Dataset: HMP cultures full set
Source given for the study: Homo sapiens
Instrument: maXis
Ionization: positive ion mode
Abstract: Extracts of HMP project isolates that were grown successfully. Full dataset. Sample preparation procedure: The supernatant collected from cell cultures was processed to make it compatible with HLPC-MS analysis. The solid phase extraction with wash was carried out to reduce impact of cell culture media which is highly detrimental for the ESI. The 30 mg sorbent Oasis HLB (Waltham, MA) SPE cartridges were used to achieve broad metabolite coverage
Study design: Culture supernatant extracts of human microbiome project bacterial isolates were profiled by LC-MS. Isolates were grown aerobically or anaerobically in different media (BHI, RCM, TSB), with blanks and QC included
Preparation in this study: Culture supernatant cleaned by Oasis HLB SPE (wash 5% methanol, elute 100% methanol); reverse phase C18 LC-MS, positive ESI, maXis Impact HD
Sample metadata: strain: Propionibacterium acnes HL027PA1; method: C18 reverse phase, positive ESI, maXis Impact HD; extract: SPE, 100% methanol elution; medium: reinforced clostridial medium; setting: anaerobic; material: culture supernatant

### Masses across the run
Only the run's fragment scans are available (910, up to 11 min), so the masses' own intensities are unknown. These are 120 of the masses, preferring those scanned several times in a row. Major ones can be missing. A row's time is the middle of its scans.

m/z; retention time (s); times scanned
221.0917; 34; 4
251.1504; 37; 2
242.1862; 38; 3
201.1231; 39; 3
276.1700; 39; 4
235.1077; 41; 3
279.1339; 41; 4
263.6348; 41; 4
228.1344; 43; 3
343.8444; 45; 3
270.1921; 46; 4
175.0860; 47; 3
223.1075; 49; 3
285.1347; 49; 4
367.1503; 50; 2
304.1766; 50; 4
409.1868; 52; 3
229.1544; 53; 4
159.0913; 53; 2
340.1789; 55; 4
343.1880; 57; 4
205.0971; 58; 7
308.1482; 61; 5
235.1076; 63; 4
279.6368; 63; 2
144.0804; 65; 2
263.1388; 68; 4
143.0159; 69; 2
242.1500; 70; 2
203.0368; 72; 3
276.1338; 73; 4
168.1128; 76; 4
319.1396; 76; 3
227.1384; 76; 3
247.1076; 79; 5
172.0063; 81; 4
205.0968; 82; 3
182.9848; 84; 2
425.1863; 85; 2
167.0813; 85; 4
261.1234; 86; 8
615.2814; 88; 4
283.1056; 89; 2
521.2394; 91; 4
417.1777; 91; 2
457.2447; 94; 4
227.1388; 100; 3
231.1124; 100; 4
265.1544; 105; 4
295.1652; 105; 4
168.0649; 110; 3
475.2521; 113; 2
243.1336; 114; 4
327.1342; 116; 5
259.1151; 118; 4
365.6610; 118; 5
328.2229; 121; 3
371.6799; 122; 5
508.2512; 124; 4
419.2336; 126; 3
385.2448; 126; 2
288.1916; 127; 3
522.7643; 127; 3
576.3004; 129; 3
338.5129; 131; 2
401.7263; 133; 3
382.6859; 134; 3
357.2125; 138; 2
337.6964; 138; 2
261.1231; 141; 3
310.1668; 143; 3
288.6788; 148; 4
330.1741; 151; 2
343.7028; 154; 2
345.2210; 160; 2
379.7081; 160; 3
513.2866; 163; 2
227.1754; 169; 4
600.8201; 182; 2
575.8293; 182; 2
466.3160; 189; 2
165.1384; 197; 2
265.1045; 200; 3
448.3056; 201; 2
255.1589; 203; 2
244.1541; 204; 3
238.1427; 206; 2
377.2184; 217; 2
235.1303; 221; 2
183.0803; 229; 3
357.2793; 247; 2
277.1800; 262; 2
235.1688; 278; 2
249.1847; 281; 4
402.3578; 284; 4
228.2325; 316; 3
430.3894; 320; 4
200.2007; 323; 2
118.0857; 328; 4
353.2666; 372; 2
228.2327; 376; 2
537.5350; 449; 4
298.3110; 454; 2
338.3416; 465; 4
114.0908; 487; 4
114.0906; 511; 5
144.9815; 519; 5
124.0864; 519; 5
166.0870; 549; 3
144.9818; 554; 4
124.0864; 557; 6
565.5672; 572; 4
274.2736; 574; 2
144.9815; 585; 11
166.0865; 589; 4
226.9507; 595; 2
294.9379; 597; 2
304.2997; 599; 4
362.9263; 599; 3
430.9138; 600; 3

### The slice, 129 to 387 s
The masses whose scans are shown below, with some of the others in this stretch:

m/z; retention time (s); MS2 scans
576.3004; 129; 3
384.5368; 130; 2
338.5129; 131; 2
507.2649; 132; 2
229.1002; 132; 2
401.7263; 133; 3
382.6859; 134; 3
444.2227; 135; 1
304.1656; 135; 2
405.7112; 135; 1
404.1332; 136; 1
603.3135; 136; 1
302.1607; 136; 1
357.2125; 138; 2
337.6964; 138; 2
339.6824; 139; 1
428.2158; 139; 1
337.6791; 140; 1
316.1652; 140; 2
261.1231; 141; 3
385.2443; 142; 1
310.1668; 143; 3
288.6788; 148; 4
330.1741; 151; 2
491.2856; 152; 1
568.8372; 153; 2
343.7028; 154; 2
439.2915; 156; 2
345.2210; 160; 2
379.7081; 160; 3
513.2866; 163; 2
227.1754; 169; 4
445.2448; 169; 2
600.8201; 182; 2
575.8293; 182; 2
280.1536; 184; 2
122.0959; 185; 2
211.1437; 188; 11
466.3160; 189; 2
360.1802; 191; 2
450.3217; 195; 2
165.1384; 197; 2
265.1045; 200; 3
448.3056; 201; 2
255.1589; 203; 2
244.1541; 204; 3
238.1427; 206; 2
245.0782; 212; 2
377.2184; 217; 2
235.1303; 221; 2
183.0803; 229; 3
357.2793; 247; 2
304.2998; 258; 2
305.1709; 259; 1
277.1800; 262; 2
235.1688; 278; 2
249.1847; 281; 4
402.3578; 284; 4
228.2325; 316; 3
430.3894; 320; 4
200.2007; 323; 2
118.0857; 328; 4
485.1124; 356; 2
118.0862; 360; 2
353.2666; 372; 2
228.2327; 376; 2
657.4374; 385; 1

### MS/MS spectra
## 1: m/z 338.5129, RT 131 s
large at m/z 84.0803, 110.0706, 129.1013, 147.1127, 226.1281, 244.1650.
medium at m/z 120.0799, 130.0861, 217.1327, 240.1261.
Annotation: Low-mass fragments fit 84.0803 C5H10N+. Often a marker: 84.0803 (lysine or pipecolate immonium); isomers are possible. Formula: undetermined. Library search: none.

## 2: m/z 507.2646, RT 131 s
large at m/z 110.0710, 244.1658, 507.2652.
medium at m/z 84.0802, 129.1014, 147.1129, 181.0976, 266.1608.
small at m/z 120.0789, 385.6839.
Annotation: Low-mass fragments fit 84.0802 C5H10N+. Often a marker: 84.0802 (lysine or pipecolate immonium); isomers are possible. Formula: undetermined. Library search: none.

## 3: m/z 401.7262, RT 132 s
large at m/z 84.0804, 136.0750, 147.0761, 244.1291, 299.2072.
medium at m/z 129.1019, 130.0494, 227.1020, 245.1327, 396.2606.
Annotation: Low-mass fragments fit 130.0494 C5H8NO3+, 84.0804 C5H10N+. Often a marker: 84.0804 (lysine or pipecolate immonium); isomers are possible. Formula: undetermined. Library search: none.

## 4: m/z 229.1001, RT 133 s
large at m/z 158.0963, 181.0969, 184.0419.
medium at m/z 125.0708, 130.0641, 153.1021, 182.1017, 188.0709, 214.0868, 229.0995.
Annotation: [M+H]+ of C10H16N2O2S; a weak lead is cyclo(methionylpropyl), CSCCC1NC(=O)C2CCCN2C1=O or something close to it. Estimated probability 0.60.
Peak formulas, by exact mass: 229.0995: precursor; 184.0419: C8H10NO2S+ loss of C2H7N; 181.0969: C9H13N2O2+ loss of CH4S; 153.1021: C8H13N2O+ loss of C2H4OS; 130.0641: C9H8N+; 125.0708: C6H9N2O+

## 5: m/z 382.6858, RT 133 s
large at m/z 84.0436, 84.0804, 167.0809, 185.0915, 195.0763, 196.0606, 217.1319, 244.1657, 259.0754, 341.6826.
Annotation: Low-mass fragments fit 84.0804 C5H10N+, 84.0436 C4H6NO+. Often a marker: 84.0804 (lysine or pipecolate immonium), 84.0436 (glutamate or glutamine fragment); isomers are possible. Formula: undetermined. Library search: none.

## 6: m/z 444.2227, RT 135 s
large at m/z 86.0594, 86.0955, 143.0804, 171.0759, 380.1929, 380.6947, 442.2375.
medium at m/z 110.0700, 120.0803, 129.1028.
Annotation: Low-mass fragments fit 129.1028 C6H13N2O+, 86.0955 C5H12N+, 86.0594 C4H8NO+. Often a marker: 86.0955 (leucine or isoleucine immonium); isomers are possible. Formula: undetermined. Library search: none.

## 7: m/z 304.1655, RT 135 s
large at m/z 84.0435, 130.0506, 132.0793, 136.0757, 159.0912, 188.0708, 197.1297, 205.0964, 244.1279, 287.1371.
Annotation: Likely Val-trp, CC(C)C(N)C(=O)NC(Cc1c[nH]c2ccccc12)C(=O)O or a close isomer (C16H21N3O3, [M+H]+). Estimated probability 0.77. Likely class: Carboxylic acids and derivatives.
Peak formulas, by exact mass: 287.1371: C16H19N2O3+ loss of NH3; 205.0964: C11H13N2O2+ loss of C5H9NO; 188.0708: C11H10NO2+; 159.0912: C10H11N2+; 136.0757: C8H10NO+; 132.0793: C9H10N+; 130.0506: C5H8NO3+; 84.0435: C4H6NO+
Candidates for C16H21N3O3 [M+H]+, with the chance of each: Val-trp, CC(C)C(N)C(=O)NC(Cc1c[nH]c2ccccc12)C(=O)O: 18%; 2-(2-aminopentanoylamino)-3-(1H-indol-3-yl)propanoic acid, CCCC(N)C(=O)NC(Cc1c[nH]c2ccccc12)C(=O)O: 9%; tryptophylvaline, CC(C)C(NC(=O)C(N)Cc1c[nH]c2ccccc12)C(=O)O: 4%; other: 69%

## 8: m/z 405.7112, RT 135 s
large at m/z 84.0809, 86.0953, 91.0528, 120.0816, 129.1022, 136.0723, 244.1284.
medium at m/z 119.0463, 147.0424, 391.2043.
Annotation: Low-mass fragments fit 86.0953 C5H12N+, 84.0809 C5H10N+. Often a marker: 86.0953 (leucine or isoleucine immonium), 84.0809 (lysine or pipecolate immonium); isomers are possible. Formula: undetermined. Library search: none.

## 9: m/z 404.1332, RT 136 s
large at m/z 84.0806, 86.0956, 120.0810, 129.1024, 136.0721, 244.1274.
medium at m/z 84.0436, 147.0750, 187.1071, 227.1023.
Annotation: C14H23N5O7P+; most likely C14H22N5O7P as [M+H]+. No structure assigned. This scan alone may not settle the call. Estimated probability 0.89.
Peak formulas, by exact mass: 244.1274: C10H18N3O4+; 187.1071: C8H15N2O3+; 147.0750: C5H11N2O3+; 136.0721: C3H10N3O3+; 129.1024: C6H13N2O+; 86.0956: C5H12N+; 84.0806: C5H10N+; 84.0436: C4H6NO+

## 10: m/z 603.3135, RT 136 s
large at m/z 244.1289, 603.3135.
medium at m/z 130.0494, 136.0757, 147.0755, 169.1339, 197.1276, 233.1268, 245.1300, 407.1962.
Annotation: Likely CC(C)C(N)C(=O)N1CCCC1C(=O)NC(Cc1ccc(O)cc1)C(=O)N1CCCC1C(=O)NC(CCC(N)=O)C(=O)O or a close isomer (C29H42N6O8, [M+H]+). Estimated probability 0.75.
Peak formulas, by exact mass: 603.3135: precursor; 407.1962: C24H27N2O4+; 244.1289: C10H18N3O4+; 233.1268: C13H17N2O2+; 197.1276: C10H17N2O2+; 169.1339: C9H17N2O+; 147.0755: C5H11N2O3+; 136.0757: C8H10NO+; 130.0494: C5H8NO3+

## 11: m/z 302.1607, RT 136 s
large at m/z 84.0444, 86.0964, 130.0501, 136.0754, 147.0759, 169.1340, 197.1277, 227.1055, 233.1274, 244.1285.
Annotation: Low-mass fragments fit 169.1340 C9H17N2O+, 130.0501 C5H8NO3+, 86.0964 C5H12N+, 84.0444 C4H6NO+. Often a marker: 86.0964 (leucine or isoleucine immonium), 84.0444 (glutamate or glutamine fragment); isomers are possible. Candidate ion formulas, none certain: C15H20N5O2+, score 0.09. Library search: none.

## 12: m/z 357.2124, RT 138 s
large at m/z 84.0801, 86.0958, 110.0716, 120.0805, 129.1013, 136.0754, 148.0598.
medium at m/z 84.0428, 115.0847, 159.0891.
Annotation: C16H29N4O5+; most likely C16H28N4O5 as [M+H]+. No structure assigned. This scan alone may not settle the call. Estimated probability 0.81.
Peak formulas, by exact mass: 148.0598: C5H10NO4+; 136.0754: C8H10NO+; 129.1013: C6H13N2O+; 110.0716: C5H8N3+; 86.0958: C5H12N+; 84.0801: C5H10N+

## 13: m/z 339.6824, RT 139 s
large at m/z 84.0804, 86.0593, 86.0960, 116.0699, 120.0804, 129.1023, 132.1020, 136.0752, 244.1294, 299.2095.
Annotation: Low-mass fragments fit 116.0699 C5H10NO2+, 86.0960 C5H12N+, 86.0593 C4H8NO+, 84.0804 C5H10N+. Often a marker: 86.0960 (leucine or isoleucine immonium), 84.0804 (lysine or pipecolate immonium); isomers are possible. Formula: undetermined. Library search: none.

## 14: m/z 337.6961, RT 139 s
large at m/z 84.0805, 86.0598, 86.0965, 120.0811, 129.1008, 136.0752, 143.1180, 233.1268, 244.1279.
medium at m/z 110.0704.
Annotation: Low-mass fragments fit 86.0965 C5H12N+, 86.0598 C4H8NO+, 84.0805 C5H10N+. Often a marker: 86.0965 (leucine or isoleucine immonium), 84.0805 (lysine or pipecolate immonium); isomers are possible. Formula: undetermined. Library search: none.

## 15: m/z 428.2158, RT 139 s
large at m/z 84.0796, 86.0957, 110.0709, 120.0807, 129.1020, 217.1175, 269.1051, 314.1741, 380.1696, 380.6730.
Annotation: Low-mass fragments fit 86.0957 C5H12N+, 84.0796 C5H10N+. Often a marker: 86.0957 (leucine or isoleucine immonium), 84.0796 (lysine or pipecolate immonium); isomers are possible. Formula: undetermined. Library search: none.

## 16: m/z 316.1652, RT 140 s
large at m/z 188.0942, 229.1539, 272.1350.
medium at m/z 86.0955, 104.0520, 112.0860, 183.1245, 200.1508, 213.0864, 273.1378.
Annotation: Low-mass fragments fit 86.0955 C5H12N+. Formula: undetermined. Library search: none.

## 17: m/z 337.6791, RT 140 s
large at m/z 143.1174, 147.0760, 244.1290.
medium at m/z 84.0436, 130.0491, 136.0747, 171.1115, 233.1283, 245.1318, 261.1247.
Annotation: Low-mass fragments fit 130.0491 C5H8NO3+. Formula: undetermined. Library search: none.

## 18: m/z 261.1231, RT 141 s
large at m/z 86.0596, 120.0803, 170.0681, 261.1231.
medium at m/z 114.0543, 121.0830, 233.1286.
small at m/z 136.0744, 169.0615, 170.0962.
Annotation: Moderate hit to cyclo(Phe-4-Hyp), O=C1NC(Cc2ccccc2)C(=O)N2CC(O)CC12; C14H16N2O3 as [M+H]+. The formula is firmer than the structure.
Peak formulas, by exact mass: 261.1231: precursor; 233.1286: C13H17N2O2+ loss of CO; 170.0681: C7H10N2O3+•; 114.0543: C5H8NO2+

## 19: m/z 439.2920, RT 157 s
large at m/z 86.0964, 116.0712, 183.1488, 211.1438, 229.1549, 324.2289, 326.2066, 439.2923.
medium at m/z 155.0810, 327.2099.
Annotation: C22H39N4O5+; most likely C22H38N4O5 as [M+H]+. No structure assigned. Estimated probability 0.95.
Peak formulas, by exact mass: 439.2923: precursor; 326.2066: C16H28N3O4+; 229.1549: C11H21N2O3+; 211.1438: C11H19N2O2+; 183.1488: C10H19N2O+; 155.0810: C7H11N2O2+; 116.0712: C5H10NO2+; 86.0964: C5H12N+

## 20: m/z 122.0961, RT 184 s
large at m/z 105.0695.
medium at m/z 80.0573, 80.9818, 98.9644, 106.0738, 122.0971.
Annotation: Ion formula C8H12N+; adduct and structure open. Estimated probability 1.00.
Peak formulas, by exact mass: 122.0971: precursor; 105.0695: C8H9+ loss of NH3

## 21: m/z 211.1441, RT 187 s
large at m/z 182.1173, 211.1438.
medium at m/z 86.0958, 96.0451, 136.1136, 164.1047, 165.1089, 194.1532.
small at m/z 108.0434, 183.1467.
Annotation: C11H19N2O2+; most likely C11H18N2O2 as [M+H]+. No structure assigned. Estimated probability 0.90.
Peak formulas, by exact mass: 211.1438: precursor; 182.1173: C10H16NO2+ loss of CH3N; 108.0434: C6H6NO+; 96.0451: C5H6NO+; 86.0958: C5H12N+

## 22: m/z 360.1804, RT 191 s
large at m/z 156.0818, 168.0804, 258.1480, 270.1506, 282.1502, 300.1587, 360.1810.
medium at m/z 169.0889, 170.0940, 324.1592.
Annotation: C20H26NO5+; most likely C20H25NO5 as [M+H]+. No structure assigned. Estimated probability 0.92.
Peak formulas, by exact mass: 360.1810: precursor; 324.1592: C20H22NO3+ loss of 2 H2O; 300.1587: C18H22NO3+ loss of C2H4O2; 282.1502: C18H20NO2+ loss of C2H6O3; 258.1480: C16H20NO2+; 169.0889: C12H11N+•; 168.0804: C12H10N+

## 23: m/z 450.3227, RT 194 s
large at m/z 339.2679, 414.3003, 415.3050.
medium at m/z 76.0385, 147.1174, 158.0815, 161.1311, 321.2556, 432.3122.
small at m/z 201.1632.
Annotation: Level 3: C26H43NO5 | [M+H]+ | Glycoursodeoxycholic acid or isomer | C(NC(=O)CCC(C)C1CCC2C3C(O)CC4CC(O)CCC4(C)C3CCC12C)C(=O)O Alternative with the same formula: glycodeoxycholic acid (CC(CCC(=O)NCC(=O)O)C1CCC2C3CCC4CC(O)CCC4(C)C3CC(O)C12C).
Peak formulas, by exact mass: 432.3122: C26H42NO4+ loss of H2O; 414.3003: C26H40NO3+ loss of 2 H2O; 339.2679: C24H35O+; 321.2556: C24H33+; 201.1632: C15H21+; 161.1311: C12H17+; 158.0815: C7H12NO3+; 147.1174: C11H15+

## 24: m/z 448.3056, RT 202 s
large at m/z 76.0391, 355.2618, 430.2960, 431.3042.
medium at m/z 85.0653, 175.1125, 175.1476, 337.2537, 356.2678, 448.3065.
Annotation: Ion formula C26H42NO5+; adduct and structure open. Estimated probability 0.99. Likely class: Steroids and steroid derivatives.
Peak formulas, by exact mass: 448.3065: precursor; 431.3042: C26H41NO4+•; 430.2960: C26H40NO4+ loss of H2O; 355.2618: C24H35O2+ loss of C2H7NO3; 337.2537: C24H33O+; 175.1476: C13H19+; 175.1125: C12H15O+; 85.0653: C5H9O+; 76.0391: C2H6NO2+

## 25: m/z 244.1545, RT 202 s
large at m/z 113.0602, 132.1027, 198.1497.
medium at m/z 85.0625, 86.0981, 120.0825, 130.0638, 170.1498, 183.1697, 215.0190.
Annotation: Ion formula C12H22NO4+; adduct and structure open. Estimated probability 0.99.
Peak formulas, by exact mass: 198.1497: C11H20NO2+ loss of CH2O2; 132.1027: C6H14NO2+; 130.0638: C9H8N+; 113.0602: C6H9O2+

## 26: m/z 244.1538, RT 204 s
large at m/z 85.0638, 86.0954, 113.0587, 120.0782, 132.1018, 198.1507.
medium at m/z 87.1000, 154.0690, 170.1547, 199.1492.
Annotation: Ion formula C12H22NO4+; adduct and structure open. Estimated probability 1.00.
Peak formulas, by exact mass: 170.1547: C10H20NO+ loss of C2H2O3; 132.1018: C6H14NO2+; 113.0587: C6H9O2+; 86.0954: C5H12N+; 85.0638: C5H9O+

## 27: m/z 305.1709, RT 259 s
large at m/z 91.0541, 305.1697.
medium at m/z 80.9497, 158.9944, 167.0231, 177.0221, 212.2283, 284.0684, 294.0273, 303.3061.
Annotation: Low-mass fragments fit 91.0541 C7H7+. Often a marker: 91.0541 (benzyl or tropylium); isomers are possible. Formula: undetermined. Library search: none.

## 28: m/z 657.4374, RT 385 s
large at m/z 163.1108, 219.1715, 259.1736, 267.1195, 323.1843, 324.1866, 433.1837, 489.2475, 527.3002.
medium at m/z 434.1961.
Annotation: Tentatively CC(C)(C)c1cc(CCC(=O)OCC(CO)(CO)COC(=O)CCc2cc(C(C)(C)C)c(O)c(C(C)(C)C)c2)cc(C(C)(C)C)c1O (C39H60O8, [M+H]+). Estimated probability 0.60. Likely class: Benzene and substituted derivatives.
Peak formulas, by exact mass: 527.3002: C31H43O7+; 489.2475: C27H37O8+; 433.1837: C23H29O8+; 323.1843: C18H27O5+; 163.1108: C11H15O+
Candidates for C39H60O8 [M+H]+, with the chance of each: CC(C)(C)c1cc(CCC(=O)OCC(CO)(CO)COC(=O)CCc2cc(C(C)(C)C)c(O)c(C(C)(C)C)c2)cc(C(C)(C)C)c1O: 60%; CC(C)(C)c1cc(CCC(=O)OCC(C)(COC(=O)CCc2cc(C(C)(C)C)c(O)c(C(C)(C)C)c2)C(O)O)cc(C(C)(C)C)c1O: 7%; other: 33%

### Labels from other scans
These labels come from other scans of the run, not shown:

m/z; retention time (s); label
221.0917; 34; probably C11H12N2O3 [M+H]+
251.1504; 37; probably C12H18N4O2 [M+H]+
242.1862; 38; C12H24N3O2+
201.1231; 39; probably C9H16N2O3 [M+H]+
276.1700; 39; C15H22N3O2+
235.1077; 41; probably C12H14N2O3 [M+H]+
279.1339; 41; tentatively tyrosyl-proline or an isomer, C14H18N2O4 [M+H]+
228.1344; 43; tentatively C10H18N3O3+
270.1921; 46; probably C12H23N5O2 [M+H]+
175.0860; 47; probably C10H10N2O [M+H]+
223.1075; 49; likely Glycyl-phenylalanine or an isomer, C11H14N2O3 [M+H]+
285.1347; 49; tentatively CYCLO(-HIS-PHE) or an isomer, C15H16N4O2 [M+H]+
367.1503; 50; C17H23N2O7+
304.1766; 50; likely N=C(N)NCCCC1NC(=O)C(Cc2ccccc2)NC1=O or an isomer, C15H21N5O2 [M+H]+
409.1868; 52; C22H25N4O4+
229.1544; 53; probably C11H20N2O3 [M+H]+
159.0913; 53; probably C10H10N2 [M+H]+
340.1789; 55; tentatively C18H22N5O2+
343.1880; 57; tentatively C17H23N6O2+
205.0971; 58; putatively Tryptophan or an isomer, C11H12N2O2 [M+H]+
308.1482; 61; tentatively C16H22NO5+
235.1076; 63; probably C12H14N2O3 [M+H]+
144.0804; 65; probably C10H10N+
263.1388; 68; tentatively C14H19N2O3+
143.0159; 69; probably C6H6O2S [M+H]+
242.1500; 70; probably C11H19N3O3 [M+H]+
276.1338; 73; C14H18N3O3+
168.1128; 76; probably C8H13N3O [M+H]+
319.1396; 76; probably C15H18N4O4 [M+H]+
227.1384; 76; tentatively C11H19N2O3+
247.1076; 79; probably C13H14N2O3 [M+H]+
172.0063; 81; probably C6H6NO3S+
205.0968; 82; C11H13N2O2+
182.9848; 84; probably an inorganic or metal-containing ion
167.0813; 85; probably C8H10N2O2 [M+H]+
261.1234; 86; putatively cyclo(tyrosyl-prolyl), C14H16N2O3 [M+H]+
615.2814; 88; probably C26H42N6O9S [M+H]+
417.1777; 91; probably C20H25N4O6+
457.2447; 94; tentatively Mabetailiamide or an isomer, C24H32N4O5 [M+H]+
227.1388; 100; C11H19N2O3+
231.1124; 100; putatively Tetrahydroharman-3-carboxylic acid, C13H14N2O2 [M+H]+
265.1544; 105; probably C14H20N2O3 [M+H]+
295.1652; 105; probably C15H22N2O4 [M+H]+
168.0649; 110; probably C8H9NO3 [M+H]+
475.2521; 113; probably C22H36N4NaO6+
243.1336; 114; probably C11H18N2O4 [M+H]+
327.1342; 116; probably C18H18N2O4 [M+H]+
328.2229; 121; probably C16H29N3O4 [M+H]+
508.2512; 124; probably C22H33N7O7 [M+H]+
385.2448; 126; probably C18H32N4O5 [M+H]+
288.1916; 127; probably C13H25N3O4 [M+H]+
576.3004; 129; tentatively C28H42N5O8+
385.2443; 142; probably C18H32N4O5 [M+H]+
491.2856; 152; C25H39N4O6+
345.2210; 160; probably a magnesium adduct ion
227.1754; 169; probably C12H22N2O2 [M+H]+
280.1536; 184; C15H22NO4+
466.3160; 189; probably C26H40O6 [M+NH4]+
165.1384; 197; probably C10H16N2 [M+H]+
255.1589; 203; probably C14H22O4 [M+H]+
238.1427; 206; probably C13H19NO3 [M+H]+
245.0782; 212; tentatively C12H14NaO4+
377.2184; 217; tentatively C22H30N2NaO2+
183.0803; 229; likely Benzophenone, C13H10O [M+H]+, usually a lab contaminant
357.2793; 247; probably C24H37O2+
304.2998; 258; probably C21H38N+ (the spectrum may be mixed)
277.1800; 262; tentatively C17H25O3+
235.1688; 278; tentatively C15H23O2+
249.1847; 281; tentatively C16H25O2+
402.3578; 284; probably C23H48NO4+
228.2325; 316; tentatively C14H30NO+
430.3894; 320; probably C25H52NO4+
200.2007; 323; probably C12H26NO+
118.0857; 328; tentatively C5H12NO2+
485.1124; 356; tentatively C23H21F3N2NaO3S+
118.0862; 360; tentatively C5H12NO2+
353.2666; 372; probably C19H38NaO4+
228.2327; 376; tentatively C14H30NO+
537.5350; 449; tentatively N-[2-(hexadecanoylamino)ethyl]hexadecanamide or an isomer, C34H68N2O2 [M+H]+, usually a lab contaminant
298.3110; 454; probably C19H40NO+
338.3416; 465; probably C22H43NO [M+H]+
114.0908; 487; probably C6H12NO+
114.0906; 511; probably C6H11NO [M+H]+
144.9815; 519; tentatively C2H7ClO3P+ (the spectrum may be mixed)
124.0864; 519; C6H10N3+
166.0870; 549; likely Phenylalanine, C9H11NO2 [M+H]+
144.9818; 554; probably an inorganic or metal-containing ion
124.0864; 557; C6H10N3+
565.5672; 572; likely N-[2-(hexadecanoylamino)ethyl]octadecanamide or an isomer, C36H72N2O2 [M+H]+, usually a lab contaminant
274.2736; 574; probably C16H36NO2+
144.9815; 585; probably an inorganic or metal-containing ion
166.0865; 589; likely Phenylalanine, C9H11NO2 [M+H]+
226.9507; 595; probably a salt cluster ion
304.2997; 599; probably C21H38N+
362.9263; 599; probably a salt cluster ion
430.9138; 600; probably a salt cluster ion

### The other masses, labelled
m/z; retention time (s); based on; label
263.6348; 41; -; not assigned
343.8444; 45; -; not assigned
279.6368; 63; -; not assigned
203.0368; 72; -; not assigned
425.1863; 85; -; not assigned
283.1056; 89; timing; probably [M+Na]+ of the molecule that gives 261.1234 (putatively cyclo(tyrosyl-prolyl))
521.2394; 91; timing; probably [2M+H]+ of the molecule that gives 261.1234 (putatively cyclo(tyrosyl-prolyl))
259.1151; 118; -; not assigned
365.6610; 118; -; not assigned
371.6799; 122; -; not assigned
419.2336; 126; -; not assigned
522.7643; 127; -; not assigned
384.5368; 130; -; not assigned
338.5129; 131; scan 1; not assigned
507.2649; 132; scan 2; not assigned
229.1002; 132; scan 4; tentatively cyclo(methionylpropyl) or an isomer, C10H16N2O2S [M+H]+
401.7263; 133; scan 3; not assigned
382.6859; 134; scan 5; not assigned
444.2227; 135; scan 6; not assigned
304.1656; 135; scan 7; likely Val-trp or an isomer, C16H21N3O3 [M+H]+
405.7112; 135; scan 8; not assigned
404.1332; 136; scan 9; probably C14H22N5O7P [M+H]+
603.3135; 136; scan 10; likely CC(C)C(N)C(=O)N1CCCC1C(=O)NC(Cc1ccc(O)cc1)C(=O)N1CCCC1C(=O)NC(CCC(N)=O)C(=O)O or an isomer, C29H42N6O8 [M+H]+
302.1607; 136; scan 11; not assigned
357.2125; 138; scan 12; probably C16H28N4O5 [M+H]+
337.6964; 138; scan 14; not assigned
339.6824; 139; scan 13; not assigned
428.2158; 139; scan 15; not assigned
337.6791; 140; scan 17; not assigned
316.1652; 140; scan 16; not assigned
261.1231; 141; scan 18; tentatively cyclo(Phe-4-Hyp) or an isomer, C14H16N2O3 [M+H]+
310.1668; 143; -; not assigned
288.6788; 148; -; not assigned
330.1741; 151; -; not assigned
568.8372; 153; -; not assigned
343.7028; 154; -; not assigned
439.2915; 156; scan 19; probably C22H38N4O5 [M+H]+
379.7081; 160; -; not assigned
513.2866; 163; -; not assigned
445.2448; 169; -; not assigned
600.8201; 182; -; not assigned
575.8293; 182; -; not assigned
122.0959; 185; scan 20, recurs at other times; C8H12N+ (perhaps background, or a peak's tail)
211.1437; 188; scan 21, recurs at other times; probably C11H18N2O2 [M+H]+ (perhaps background, or a peak's tail)
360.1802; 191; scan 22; probably C20H25NO5 [M+H]+
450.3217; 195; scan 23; tentatively Glycoursodeoxycholic acid or an isomer, C26H43NO5 [M+H]+
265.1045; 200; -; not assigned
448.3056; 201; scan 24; C26H42NO5+
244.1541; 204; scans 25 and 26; C12H22NO4+
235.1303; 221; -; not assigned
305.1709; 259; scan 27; not assigned
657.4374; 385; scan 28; tentatively CC(C)(C)c1cc(CCC(=O)OCC(CO)(CO)COC(=O)CCc2cc(C(C)(C)C)c(O)c(C(C)(C)C)c2)cc(C(C)(C)C)c1O, C39H60O8 [M+H]+, usually a lab contaminant
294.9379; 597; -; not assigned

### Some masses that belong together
- At 86 s, 3 masses probably come from one molecule, putatively cyclo(tyrosyl-prolyl) (C14H16N2O3): 261.1234 [M+H]+, 283.1056 [M+Na]+ and 521.2394 [2M+H]+.